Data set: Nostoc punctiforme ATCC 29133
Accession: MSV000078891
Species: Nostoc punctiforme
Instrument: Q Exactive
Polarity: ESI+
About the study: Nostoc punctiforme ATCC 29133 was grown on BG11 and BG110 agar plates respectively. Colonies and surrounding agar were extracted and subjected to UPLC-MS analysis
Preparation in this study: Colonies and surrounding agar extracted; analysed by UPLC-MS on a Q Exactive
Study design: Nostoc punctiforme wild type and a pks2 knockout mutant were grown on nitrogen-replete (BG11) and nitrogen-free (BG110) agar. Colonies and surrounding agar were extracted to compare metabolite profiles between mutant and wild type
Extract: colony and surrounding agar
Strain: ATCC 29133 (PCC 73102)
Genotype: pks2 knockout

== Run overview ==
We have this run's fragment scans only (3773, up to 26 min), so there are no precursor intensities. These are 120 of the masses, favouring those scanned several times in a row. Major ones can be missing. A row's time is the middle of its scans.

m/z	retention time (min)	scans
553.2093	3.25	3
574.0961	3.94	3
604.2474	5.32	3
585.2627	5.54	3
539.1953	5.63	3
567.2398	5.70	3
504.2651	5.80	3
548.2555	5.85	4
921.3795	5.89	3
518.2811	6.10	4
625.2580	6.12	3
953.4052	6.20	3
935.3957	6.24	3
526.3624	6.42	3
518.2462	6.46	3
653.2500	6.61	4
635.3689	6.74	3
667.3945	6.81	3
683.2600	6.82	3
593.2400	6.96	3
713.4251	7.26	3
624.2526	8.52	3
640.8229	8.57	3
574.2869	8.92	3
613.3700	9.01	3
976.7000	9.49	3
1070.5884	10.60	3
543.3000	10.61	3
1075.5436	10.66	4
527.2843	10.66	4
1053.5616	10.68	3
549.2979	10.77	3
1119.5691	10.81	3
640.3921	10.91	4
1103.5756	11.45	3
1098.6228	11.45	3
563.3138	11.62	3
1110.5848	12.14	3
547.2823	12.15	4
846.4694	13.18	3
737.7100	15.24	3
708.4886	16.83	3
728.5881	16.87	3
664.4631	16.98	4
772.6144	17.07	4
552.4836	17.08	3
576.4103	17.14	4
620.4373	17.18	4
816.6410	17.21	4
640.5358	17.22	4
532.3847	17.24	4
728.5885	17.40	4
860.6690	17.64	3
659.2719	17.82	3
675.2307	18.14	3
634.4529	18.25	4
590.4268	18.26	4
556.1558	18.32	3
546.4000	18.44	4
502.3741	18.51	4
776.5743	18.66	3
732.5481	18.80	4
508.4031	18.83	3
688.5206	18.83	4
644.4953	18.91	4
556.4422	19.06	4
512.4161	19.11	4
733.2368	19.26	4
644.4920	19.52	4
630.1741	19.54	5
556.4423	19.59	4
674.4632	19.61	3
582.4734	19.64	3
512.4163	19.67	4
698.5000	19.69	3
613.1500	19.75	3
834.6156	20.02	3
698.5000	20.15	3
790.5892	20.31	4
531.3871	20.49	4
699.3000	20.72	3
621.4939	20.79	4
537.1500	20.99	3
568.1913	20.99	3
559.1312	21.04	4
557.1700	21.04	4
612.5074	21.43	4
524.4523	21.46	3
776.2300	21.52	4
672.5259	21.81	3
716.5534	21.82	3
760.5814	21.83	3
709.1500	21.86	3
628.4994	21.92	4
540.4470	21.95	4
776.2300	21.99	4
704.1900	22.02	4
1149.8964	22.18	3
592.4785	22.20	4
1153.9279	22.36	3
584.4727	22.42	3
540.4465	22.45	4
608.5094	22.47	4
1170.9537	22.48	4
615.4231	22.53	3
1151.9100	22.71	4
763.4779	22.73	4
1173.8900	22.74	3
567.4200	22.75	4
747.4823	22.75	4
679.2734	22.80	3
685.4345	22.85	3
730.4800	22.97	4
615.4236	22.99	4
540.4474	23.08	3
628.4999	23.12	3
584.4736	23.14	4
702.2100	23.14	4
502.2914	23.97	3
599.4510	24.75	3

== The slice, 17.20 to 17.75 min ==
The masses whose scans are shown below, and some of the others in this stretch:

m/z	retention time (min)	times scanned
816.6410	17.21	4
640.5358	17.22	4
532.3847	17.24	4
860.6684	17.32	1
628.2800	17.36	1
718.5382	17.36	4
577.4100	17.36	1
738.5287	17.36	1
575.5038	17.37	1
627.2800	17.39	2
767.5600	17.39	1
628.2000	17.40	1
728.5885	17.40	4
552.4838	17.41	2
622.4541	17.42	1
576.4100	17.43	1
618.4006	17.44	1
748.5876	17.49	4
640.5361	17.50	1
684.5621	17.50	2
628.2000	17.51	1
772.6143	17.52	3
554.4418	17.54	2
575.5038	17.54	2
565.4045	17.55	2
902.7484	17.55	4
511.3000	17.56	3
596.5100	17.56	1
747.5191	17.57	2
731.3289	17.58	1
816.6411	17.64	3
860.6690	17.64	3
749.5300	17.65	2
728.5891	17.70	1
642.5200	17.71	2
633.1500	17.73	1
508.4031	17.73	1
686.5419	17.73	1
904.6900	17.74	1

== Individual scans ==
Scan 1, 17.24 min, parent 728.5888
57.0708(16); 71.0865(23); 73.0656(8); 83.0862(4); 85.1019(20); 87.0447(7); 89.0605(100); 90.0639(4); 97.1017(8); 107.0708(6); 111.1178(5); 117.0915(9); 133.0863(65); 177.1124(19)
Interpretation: [M+NH4]+ of C38H78O11; a weak lead is CCCCCCCCCCCCCCCCCCOCCOCCOCCOCCOCCOCCOCCOCCOCCOCCO or something close to it. Class: Organooxygen compounds.
Peaks:
  m/z 57.0708 C4H9+
  m/z 71.0865 C5H11+
  m/z 73.0656 C4H9O+
  m/z 83.0862 C6H11+
  m/z 85.1019 C6H13+
  m/z 87.0447 C4H7O2+
  m/z 97.1017 C7H13+
  m/z 107.0708 C4H11O3+
  m/z 111.1178 C8H15+
  m/z 117.0915 C6H13O2+

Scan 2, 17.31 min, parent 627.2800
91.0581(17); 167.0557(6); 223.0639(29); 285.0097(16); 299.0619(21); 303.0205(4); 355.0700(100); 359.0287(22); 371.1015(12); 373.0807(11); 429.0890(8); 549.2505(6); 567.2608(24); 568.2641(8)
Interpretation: Reads as siloxane background ion.

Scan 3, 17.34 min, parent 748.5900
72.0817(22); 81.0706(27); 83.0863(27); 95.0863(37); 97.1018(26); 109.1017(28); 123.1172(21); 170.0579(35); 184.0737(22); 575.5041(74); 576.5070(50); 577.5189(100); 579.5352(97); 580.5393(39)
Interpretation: Low-mass fragments fit 123.1172 C9H15+, 109.1017 C8H13+, 97.1018 C7H13+, 95.0863 C7H11+, 83.0863 C6H11+, 81.0706 C6H9+, 72.0817 C4H10N+.

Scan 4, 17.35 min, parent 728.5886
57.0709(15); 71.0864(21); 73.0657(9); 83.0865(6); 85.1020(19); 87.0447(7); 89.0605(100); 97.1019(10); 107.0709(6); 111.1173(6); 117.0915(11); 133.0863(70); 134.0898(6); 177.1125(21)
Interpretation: [M+NH4]+ of C38H78O11; a weak lead is CCCCCCCCCCCCCCCCCCOCCOCCOCCOCCOCCOCCOCCOCCOCCOCCO or something close to it. Class: Organooxygen compounds.
Peaks:
  m/z 57.0709 C4H9+
  m/z 71.0864 C5H11+
  m/z 73.0657 C4H9O+
  m/z 83.0865 C6H11+
  m/z 85.1020 C6H13+
  m/z 87.0447 C4H7O2+
  m/z 97.1019 C7H13+
  m/z 107.0709 C4H11O3+
  m/z 111.1173 C8H15+
  m/z 117.0915 C6H13O2+

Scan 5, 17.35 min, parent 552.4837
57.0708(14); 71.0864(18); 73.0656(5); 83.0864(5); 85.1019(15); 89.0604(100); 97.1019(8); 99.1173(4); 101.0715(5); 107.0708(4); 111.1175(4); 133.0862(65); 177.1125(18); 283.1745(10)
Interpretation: [M+NH4]+ of C30H62O7; a weak lead is CCCCCCCCCCCCCCCCCCOCCOCCOCCOCCOCCOCCO or something close to it. Class: Organooxygen compounds.
Peaks:
  m/z 57.0708 C4H9+
  m/z 71.0864 C5H11+
  m/z 73.0656 C4H9O+
  m/z 83.0864 C6H11+
  m/z 85.1019 C6H13+
  m/z 97.1019 C7H13+
  m/z 111.1175 C8H15+
  m/z 283.1745 C12H27O7+

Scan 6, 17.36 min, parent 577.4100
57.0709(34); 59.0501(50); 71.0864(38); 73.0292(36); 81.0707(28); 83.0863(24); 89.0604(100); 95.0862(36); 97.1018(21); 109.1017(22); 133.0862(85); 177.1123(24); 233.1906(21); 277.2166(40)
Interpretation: Tentative formulas, best first: C34H57O7+ 0.65. If right, neutral C34H56O7, [M+H]+. Under C34H57O7+: fragments: 277.2166 C18H29O2+, 233.1906 C16H25O+, 109.1017 C8H13+, 97.1018 C7H13+, 95.0862 C7H11+, 83.0863 C6H11+, 81.0707 C6H9+, 73.0292 C3H5O2+, 71.0864 C5H11+, 59.0501 C3H7O+, 57.0709 C4H9+.

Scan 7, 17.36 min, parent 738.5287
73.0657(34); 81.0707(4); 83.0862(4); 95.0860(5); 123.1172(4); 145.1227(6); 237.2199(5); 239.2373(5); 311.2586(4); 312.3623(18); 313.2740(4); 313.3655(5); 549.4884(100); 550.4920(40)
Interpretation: phosphatidylglycerol (or its isomer BMP); PG 32:1; C38H73O10P; [M+NH4]+.
Peaks:
  m/z 73.0657 C4H9O+
  m/z 95.0860 C7H11+
  m/z 145.1227 C8H17O2+
  m/z 239.2373 C16H31O+
  m/z 311.2586 C19H35O3+
  m/z 312.3623 C21H46N+
  m/z 313.2740 C19H37O3+
  m/z 549.4884 C35H65O4+

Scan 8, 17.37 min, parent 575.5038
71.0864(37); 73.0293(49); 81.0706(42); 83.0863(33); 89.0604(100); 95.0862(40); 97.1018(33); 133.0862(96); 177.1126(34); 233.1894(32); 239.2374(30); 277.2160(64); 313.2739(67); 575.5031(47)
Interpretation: Best ion formula, uncertain: C37H67O4+. This scan alone may not settle the call.
Peaks:
  m/z 71.0864 C5H11+
  m/z 73.0293 C3H5O2+
  m/z 81.0706 C6H9+
  m/z 83.0863 C6H11+
  m/z 95.0862 C7H11+
  m/z 97.1018 C7H13+
  m/z 239.2374 C16H31O+
  m/z 277.2160 C18H29O2+
  m/z 313.2739 C19H37O3+
  m/z 575.5031 C37H67O4+ (precursor)

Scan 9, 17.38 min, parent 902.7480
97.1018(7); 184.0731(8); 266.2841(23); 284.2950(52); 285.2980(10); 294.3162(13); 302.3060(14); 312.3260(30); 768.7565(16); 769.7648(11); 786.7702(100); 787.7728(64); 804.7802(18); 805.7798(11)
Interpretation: Low-mass fragments fit 97.1018 C7H13+.

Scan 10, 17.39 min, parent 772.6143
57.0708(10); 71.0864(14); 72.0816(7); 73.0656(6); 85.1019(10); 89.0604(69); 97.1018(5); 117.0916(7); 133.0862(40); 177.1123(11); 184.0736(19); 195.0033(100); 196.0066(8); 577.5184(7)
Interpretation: Low-mass fragments fit 97.1018 C7H13+, 89.0604 C4H9O2+, 85.1019 C6H13+, 73.0656 C4H9O+, 72.0816 C4H10N+, 71.0864 C5H11+, 57.0708 C4H9+. Commonly read as 89.0604 (polyethylene glycol unit), though other structures fit.

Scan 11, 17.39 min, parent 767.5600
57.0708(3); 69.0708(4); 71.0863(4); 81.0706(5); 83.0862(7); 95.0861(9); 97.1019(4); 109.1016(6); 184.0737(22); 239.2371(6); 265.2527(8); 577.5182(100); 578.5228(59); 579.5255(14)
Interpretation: Low-mass fragments fit 109.1016 C8H13+, 95.0861 C7H11+, 83.0862 C6H11+, 81.0706 C6H9+.

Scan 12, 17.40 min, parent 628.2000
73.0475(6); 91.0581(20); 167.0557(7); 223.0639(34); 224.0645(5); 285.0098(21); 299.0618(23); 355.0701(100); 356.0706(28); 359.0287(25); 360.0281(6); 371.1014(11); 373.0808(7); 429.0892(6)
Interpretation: Reads as siloxane background ion.

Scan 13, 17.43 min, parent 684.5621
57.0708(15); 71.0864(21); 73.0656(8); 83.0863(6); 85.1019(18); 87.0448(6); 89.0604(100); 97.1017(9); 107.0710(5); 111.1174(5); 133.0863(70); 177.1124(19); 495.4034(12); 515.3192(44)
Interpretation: [M+NH4]+ of C36H74O10; a weak lead is CCCCCCCCCCCCCCCCCCOCCOCCOCCOCCOCCOCCOCCOCCOCCO or something close to it. Class: Organooxygen compounds.
Peaks:
  m/z 57.0708 C4H9+
  m/z 71.0864 C5H11+
  m/z 73.0656 C4H9O+
  m/z 83.0863 C6H11+
  m/z 85.1019 C6H13+
  m/z 87.0448 C4H7O2+
  m/z 97.1017 C7H13+
  m/z 107.0710 C4H11O3+
  m/z 111.1174 C8H15+

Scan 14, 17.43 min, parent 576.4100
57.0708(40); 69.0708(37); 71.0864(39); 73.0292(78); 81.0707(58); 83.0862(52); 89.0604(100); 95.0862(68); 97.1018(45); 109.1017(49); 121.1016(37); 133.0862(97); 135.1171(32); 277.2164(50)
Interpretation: Ion C30H58NO9+, likely [M+NH4]+ of C30H54O9; structure open.
Peaks:
  m/z 57.0708 C4H9+
  m/z 69.0708 C5H9+
  m/z 71.0864 C5H11+
  m/z 73.0292 C3H5O2+
  m/z 81.0707 C6H9+
  m/z 83.0862 C6H11+
  m/z 89.0604 C4H9O2+
  m/z 95.0862 C7H11+
  m/z 97.1018 C7H13+
  m/z 109.1017 C8H13+
  m/z 121.1016 C9H13+
  m/z 133.0862 C6H13O3+
  m/z 135.1171 C10H15+
  m/z 277.2164 C18H29O2+
Possible structures for C30H54O9 [M+NH4]+ (probability):
  Anapoe-X-114, CC(C)(C)CC(C)(C)c1ccc(OCCOCCOCCOCCOCCOCCOCCOCCO)cc1 0.20
  CCCCCCCCc1ccc(OCCOCCOCCOCCOCCOCCOCCOCCO)cc1 0.07
  something else 0.73

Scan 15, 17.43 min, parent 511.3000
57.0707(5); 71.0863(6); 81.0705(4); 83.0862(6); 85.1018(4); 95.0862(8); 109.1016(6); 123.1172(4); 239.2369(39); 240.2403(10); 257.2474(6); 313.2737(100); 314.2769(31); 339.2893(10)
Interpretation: Low-mass fragments fit 109.1016 C8H13+, 95.0862 C7H11+, 83.0862 C6H11+, 71.0863 C5H11+.

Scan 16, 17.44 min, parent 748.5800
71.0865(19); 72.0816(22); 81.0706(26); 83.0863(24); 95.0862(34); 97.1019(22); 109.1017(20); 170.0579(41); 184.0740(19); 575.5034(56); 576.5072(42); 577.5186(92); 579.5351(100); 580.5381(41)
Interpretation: Low-mass fragments fit 109.1017 C8H13+, 97.1019 C7H13+, 95.0862 C7H11+, 83.0863 C6H11+, 81.0706 C6H9+, 72.0816 C4H10N+, 71.0865 C5H11+.

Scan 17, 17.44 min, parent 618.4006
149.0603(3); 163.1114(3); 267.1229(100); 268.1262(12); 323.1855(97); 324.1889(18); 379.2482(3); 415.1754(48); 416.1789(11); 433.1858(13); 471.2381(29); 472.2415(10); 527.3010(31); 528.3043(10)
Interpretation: Ion C35H56NO8+, likely [M+NH4]+ of C35H52O8; structure open.
Peaks:
  m/z 267.1229 C14H19O5+
  m/z 323.1855 C18H27O5+
  m/z 433.1858 C23H29O8+
Possible structures for C35H52O8 [M+NH4]+ (probability):
  CC(C)(C)c1cc(CCC(=O)OCC(CO)(CO)COC(=O)CCc2cc(C(C)(C)C)c(O)c(C(C)(C)C)c2)ccc1O (in silico) 0.16
  something else 0.84

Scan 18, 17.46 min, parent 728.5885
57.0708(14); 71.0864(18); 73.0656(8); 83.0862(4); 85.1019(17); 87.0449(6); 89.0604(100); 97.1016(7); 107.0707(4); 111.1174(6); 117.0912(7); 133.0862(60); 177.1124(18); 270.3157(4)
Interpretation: [M+NH4]+ of C38H78O11; a weak lead is CCCCCCCCCCCCCCCCCCOCCOCCOCCOCCOCCOCCOCCOCCOCCOCCO or something close to it. Class: Organooxygen compounds.
Peaks:
  m/z 57.0708 C4H9+
  m/z 71.0864 C5H11+
  m/z 73.0656 C4H9O+
  m/z 85.1019 C6H13+
  m/z 87.0449 C4H7O2+
  m/z 97.1016 C7H13+
  m/z 107.0707 C4H11O3+
  m/z 111.1174 C8H15+
  m/z 117.0912 C6H13O2+
  m/z 270.3157 C18H40N+

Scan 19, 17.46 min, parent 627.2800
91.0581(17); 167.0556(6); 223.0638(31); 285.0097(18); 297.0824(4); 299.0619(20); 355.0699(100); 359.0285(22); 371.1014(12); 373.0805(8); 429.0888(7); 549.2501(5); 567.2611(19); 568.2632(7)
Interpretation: Reads as siloxane background ion.

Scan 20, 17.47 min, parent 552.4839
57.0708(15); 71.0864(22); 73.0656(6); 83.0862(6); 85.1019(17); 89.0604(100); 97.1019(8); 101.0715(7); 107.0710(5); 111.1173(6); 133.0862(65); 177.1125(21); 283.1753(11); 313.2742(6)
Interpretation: [M+NH4]+ of C30H62O7; a weak lead is CCCCCCCCCCCCCCCCCCOCCOCCOCCOCCOCCOCCO or something close to it. Class: Organooxygen compounds.
Peaks:
  m/z 57.0708 C4H9+
  m/z 71.0864 C5H11+
  m/z 73.0656 C4H9O+
  m/z 83.0862 C6H11+
  m/z 85.1019 C6H13+
  m/z 97.1019 C7H13+
  m/z 107.0710 C4H11O3+
  m/z 111.1173 C8H15+
  m/z 283.1753 C12H27O7+

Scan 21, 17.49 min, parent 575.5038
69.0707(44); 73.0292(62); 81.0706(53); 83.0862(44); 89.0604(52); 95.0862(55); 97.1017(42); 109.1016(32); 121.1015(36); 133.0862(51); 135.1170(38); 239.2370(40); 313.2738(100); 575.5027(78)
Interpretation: Best ion formula, uncertain: C37H67O4+.
Peaks:
  m/z 69.0707 C5H9+
  m/z 73.0292 C3H5O2+
  m/z 81.0706 C6H9+
  m/z 83.0862 C6H11+
  m/z 95.0862 C7H11+
  m/z 97.1017 C7H13+
  m/z 109.1016 C8H13+
  m/z 121.1015 C9H13+
  m/z 135.1170 C10H15+
  m/z 239.2370 C16H31O+
  m/z 313.2738 C19H37O3+
  m/z 575.5027 C37H67O4+ (precursor)

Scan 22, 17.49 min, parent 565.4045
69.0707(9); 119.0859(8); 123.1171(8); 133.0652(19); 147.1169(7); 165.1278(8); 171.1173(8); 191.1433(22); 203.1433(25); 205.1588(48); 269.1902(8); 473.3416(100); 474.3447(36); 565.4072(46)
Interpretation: Likely Canthaxanthin (Euglenanone), CC(C=CC=C(C)C=CC1=C(C)C(=O)CCC1(C)C)=CC=CC=C(C)C=CC=C(C)C=CC1=C(C)C(=O)CCC1(C)C or a close isomer (C40H52O2, [M+H]+). Class: Prenol lipids.
Peaks:
  m/z 69.0707 C5H9+
  m/z 119.0859 C9H11+
  m/z 123.1171 C9H15+
  m/z 133.0652 C9H9O+
  m/z 147.1169 C11H15+
  m/z 165.1278 C11H17O+
  m/z 171.1173 C13H15+
  m/z 191.1433 C13H19O+
  m/z 203.1433 C14H19O+
  m/z 205.1588 C14H21O+
  m/z 269.1902 C19H25O+
  m/z 473.3416 C33H45O2+ (C7H8 lost)
  m/z 565.4072 C40H53O2+ (precursor)
Possible structures for C40H52O2 [M+H]+ (probability):
  Canthaxanthin (Euglenanone), CC(C=CC=C(C)C=CC1=C(C)C(=O)CCC1(C)C)=CC=CC=C(C)C=CC=C(C)C=CC1=C(C)C(=O)CCC1(C)C 0.22
  CC(C=CC=C(C)C=CC1=CC(=O)C(C)CC1(C)C)=CC=CC=C(C)C=CC=C(C)C=CC1=C(C)C(=O)CCC1(C)C 0.05
  something else 0.73

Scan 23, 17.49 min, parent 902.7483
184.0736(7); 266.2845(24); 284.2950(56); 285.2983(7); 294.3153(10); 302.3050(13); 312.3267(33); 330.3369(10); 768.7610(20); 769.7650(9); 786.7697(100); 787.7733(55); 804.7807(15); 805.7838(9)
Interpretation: Unassigned.

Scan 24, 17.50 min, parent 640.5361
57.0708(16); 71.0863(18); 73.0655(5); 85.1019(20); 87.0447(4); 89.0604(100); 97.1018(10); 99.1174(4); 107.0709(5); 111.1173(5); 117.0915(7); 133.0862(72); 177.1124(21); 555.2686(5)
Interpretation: [M+NH4]+ of C34H70O9; a weak lead is CCCCCCCCCCCCCCCCCCOCCOCCOCCOCCOCCOCCOCCOCCO or something close to it. Class: Organooxygen compounds. This scan alone may not settle the call.
Peaks:
  m/z 57.0708 C4H9+
  m/z 71.0863 C5H11+
  m/z 73.0655 C4H9O+
  m/z 85.1019 C6H13+
  m/z 87.0447 C4H7O2+
  m/z 97.1018 C7H13+
  m/z 99.1174 C7H15+
  m/z 107.0709 C4H11O3+
  m/z 111.1173 C8H15+
  m/z 117.0915 C6H13O2+

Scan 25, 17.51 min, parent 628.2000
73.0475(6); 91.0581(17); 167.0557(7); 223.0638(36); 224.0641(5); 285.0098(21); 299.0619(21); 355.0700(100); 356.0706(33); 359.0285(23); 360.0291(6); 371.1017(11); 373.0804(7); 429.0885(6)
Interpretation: Reads as siloxane background ion.

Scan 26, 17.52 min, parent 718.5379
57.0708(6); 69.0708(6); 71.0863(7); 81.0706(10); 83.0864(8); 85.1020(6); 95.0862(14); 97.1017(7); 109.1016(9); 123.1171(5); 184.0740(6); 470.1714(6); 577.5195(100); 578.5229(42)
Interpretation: Best ion formula, uncertain: C39H77NO8P+. Class: Glycerophospholipids. This scan alone may not settle the call.
Peaks:
  m/z 57.0708 C4H9+
  m/z 69.0708 C5H9+
  m/z 71.0863 C5H11+
  m/z 81.0706 C6H9+
  m/z 83.0864 C6H11+
  m/z 85.1020 C6H13+
  m/z 95.0862 C7H11+
  m/z 97.1017 C7H13+
  m/z 109.1016 C8H13+
  m/z 123.1171 C9H15+
  m/z 184.0740 C5H15NO4P+
  m/z 577.5195 C37H69O4+

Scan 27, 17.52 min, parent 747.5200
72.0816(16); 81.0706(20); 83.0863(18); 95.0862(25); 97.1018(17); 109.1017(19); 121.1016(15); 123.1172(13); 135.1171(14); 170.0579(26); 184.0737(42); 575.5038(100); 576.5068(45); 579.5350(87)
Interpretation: Low-mass fragments fit 135.1171 C10H15+, 123.1172 C9H15+, 121.1016 C9H13+, 109.1017 C8H13+, 97.1018 C7H13+, 95.0862 C7H11+, 83.0863 C6H11+, 81.0706 C6H9+, 72.0816 C4H10N+.

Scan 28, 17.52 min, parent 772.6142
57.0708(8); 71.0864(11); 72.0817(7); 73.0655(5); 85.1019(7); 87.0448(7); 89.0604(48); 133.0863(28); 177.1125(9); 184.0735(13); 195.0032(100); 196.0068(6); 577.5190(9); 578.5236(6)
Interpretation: Low-mass fragments fit 89.0604 C4H9O2+, 87.0448 C4H7O2+, 85.1019 C6H13+, 72.0817 C4H10N+, 71.0864 C5H11+, 57.0708 C4H9+. Commonly read as 89.0604 (polyethylene glycol unit), though other structures fit.

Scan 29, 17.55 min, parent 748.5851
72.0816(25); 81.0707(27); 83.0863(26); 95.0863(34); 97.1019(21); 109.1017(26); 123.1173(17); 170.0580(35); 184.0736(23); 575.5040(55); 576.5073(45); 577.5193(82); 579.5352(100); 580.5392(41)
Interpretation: Low-mass fragments fit 123.1173 C9H15+, 109.1017 C8H13+, 97.1019 C7H13+, 95.0863 C7H11+, 83.0863 C6H11+, 81.0707 C6H9+, 72.0816 C4H10N+.

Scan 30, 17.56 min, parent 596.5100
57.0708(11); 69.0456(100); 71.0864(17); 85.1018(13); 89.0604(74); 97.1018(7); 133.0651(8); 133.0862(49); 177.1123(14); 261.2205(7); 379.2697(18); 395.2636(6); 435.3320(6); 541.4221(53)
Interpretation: The ion is C32H70NO8+. Class: Organooxygen compounds.
Peaks:
  m/z 57.0708 C4H9+
  m/z 71.0864 C5H11+
  m/z 85.1018 C6H13+
  m/z 97.1018 C7H13+
  m/z 133.0651 C9H9O+

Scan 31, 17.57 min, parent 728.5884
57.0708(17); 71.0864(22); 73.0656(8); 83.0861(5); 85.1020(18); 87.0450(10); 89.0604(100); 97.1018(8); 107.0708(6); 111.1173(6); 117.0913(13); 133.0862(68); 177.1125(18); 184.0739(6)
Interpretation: [M+NH4]+ of C38H78O11; a weak lead is CCCCCCCCCCCCCCCCCCOCCOCCOCCOCCOCCOCCOCCOCCOCCOCCO or something close to it. Class: Organooxygen compounds.
Peaks:
  m/z 57.0708 C4H9+
  m/z 71.0864 C5H11+
  m/z 73.0656 C4H9O+
  m/z 83.0861 C6H11+
  m/z 85.1020 C6H13+
  m/z 87.0450 C4H7O2+
  m/z 97.1018 C7H13+
  m/z 107.0708 C4H11O3+
  m/z 111.1173 C8H15+
  m/z 117.0913 C6H13O2+

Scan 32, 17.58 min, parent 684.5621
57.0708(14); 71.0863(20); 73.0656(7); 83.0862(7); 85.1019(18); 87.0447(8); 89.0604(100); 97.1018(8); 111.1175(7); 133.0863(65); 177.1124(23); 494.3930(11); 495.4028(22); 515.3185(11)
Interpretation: [M+NH4]+ of C36H74O10; a weak lead is CCCCCCCCCCCCCCCCCCOCCOCCOCCOCCOCCOCCOCCOCCOCCO or something close to it. Class: Organooxygen compounds.
Peaks:
  m/z 57.0708 C4H9+
  m/z 71.0863 C5H11+
  m/z 73.0656 C4H9O+
  m/z 83.0862 C6H11+
  m/z 85.1019 C6H13+
  m/z 87.0447 C4H7O2+
  m/z 97.1018 C7H13+
  m/z 111.1175 C8H15+

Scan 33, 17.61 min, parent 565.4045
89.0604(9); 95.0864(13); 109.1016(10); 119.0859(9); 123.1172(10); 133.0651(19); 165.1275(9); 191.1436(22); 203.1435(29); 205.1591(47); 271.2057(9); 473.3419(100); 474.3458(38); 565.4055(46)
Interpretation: Likely Canthaxanthin (Euglenanone), CC(C=CC=C(C)C=CC1=C(C)C(=O)CCC1(C)C)=CC=CC=C(C)C=CC=C(C)C=CC1=C(C)C(=O)CCC1(C)C or a close isomer (C40H52O2, [M+H]+). Class: Prenol lipids.
Peaks:
  m/z 95.0864 C7H11+
  m/z 109.1016 C8H13+
  m/z 119.0859 C9H11+
  m/z 123.1172 C9H15+
  m/z 133.0651 C9H9O+
  m/z 165.1275 C11H17O+
  m/z 191.1436 C13H19O+
  m/z 203.1435 C14H19O+
  m/z 205.1591 C14H21O+
  m/z 271.2057 C19H27O+
  m/z 473.3419 C33H45O2+ (C7H8 lost)
  m/z 565.4055 C40H53O2+ (precursor)
Possible structures for C40H52O2 [M+H]+ (probability):
  Canthaxanthin (Euglenanone), CC(C=CC=C(C)C=CC1=C(C)C(=O)CCC1(C)C)=CC=CC=C(C)C=CC=C(C)C=CC1=C(C)C(=O)CCC1(C)C 0.23
  CC(C=CC=C(C)C=CC1=CC(=O)C(C)CC1(C)C)=CC=CC=C(C)C=CC=C(C)C=CC1=C(C)C(=O)CCC1(C)C 0.05
  something else 0.72

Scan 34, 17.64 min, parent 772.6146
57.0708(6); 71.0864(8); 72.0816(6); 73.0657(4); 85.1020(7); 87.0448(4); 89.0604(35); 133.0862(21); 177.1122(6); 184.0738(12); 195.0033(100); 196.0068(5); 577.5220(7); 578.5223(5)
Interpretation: Low-mass fragments fit 89.0604 C4H9O2+, 85.1020 C6H13+, 72.0816 C4H10N+, 71.0864 C5H11+, 57.0708 C4H9+. Commonly read as 89.0604 (polyethylene glycol unit), though other structures fit.

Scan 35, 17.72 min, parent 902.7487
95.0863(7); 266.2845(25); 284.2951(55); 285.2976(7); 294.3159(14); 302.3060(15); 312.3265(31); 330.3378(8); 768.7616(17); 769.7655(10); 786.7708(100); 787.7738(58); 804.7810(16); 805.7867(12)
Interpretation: Low-mass fragments fit 95.0863 C7H11+.

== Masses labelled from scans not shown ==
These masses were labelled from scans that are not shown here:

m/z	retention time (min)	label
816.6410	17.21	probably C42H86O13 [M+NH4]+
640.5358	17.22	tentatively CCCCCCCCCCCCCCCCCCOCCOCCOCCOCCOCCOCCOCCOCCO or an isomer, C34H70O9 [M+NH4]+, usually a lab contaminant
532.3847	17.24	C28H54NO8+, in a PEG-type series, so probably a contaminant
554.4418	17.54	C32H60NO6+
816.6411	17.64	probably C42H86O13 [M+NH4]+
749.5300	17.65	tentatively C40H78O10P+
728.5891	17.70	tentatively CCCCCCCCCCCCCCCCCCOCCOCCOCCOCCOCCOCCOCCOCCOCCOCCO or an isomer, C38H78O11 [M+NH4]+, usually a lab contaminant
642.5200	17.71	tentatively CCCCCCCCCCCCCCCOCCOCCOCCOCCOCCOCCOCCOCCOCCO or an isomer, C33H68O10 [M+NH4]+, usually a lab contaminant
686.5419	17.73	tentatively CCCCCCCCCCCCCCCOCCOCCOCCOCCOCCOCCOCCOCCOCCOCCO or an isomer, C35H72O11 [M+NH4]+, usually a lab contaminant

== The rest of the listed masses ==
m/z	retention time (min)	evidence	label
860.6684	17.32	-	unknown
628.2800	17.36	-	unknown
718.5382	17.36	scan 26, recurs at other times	tentatively C39H77NO8P+ (perhaps background, or a peak's tail)
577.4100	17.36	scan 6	unknown
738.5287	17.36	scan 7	PG 32:1 or its isomer BMP, C38H73O10P [M+NH4]+
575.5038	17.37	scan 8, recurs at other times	tentatively C37H67O4+ (perhaps background, or a peak's tail)
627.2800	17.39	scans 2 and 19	probably a siloxane background ion
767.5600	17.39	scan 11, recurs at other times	unknown (perhaps background, or a peak's tail)
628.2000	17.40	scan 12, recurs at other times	probably a siloxane background ion (perhaps background, or a peak's tail)
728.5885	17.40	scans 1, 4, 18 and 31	tentatively CCCCCCCCCCCCCCCCCCOCCOCCOCCOCCOCCOCCOCCOCCOCCOCCO or an isomer, C38H78O11 [M+NH4]+, usually a lab contaminant
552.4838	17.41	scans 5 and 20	tentatively CCCCCCCCCCCCCCCCCCOCCOCCOCCOCCOCCOCCO or an isomer, C30H62O7 [M+NH4]+, usually a lab contaminant
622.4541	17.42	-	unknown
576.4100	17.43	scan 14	probably C30H54O9 [M+NH4]+, in a PEG-type series, so probably a contaminant
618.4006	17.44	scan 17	probably C35H52O8 [M+NH4]+
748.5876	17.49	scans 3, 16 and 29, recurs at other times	unknown (perhaps background, or a peak's tail)
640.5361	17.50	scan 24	tentatively CCCCCCCCCCCCCCCCCCOCCOCCOCCOCCOCCOCCOCCOCCO or an isomer, C34H70O9 [M+NH4]+, usually a lab contaminant
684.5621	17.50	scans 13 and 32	tentatively CCCCCCCCCCCCCCCCCCOCCOCCOCCOCCOCCOCCOCCOCCOCCO or an isomer, C36H74O10 [M+NH4]+, usually a lab contaminant
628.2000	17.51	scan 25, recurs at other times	probably a siloxane background ion (perhaps background, or a peak's tail)
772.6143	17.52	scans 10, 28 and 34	unknown
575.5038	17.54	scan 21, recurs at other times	tentatively C37H67O4+ (perhaps background, or a peak's tail)
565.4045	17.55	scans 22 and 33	likely Canthaxanthin (Euglenanone) or an isomer, C40H52O2 [M+H]+
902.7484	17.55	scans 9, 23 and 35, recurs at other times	unknown (perhaps background, or a peak's tail)
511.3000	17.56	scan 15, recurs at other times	unknown (perhaps background, or a peak's tail)
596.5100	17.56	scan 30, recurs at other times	C32H70NO8+ (perhaps background, or a peak's tail)
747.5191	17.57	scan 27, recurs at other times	unknown (perhaps background, or a peak's tail)
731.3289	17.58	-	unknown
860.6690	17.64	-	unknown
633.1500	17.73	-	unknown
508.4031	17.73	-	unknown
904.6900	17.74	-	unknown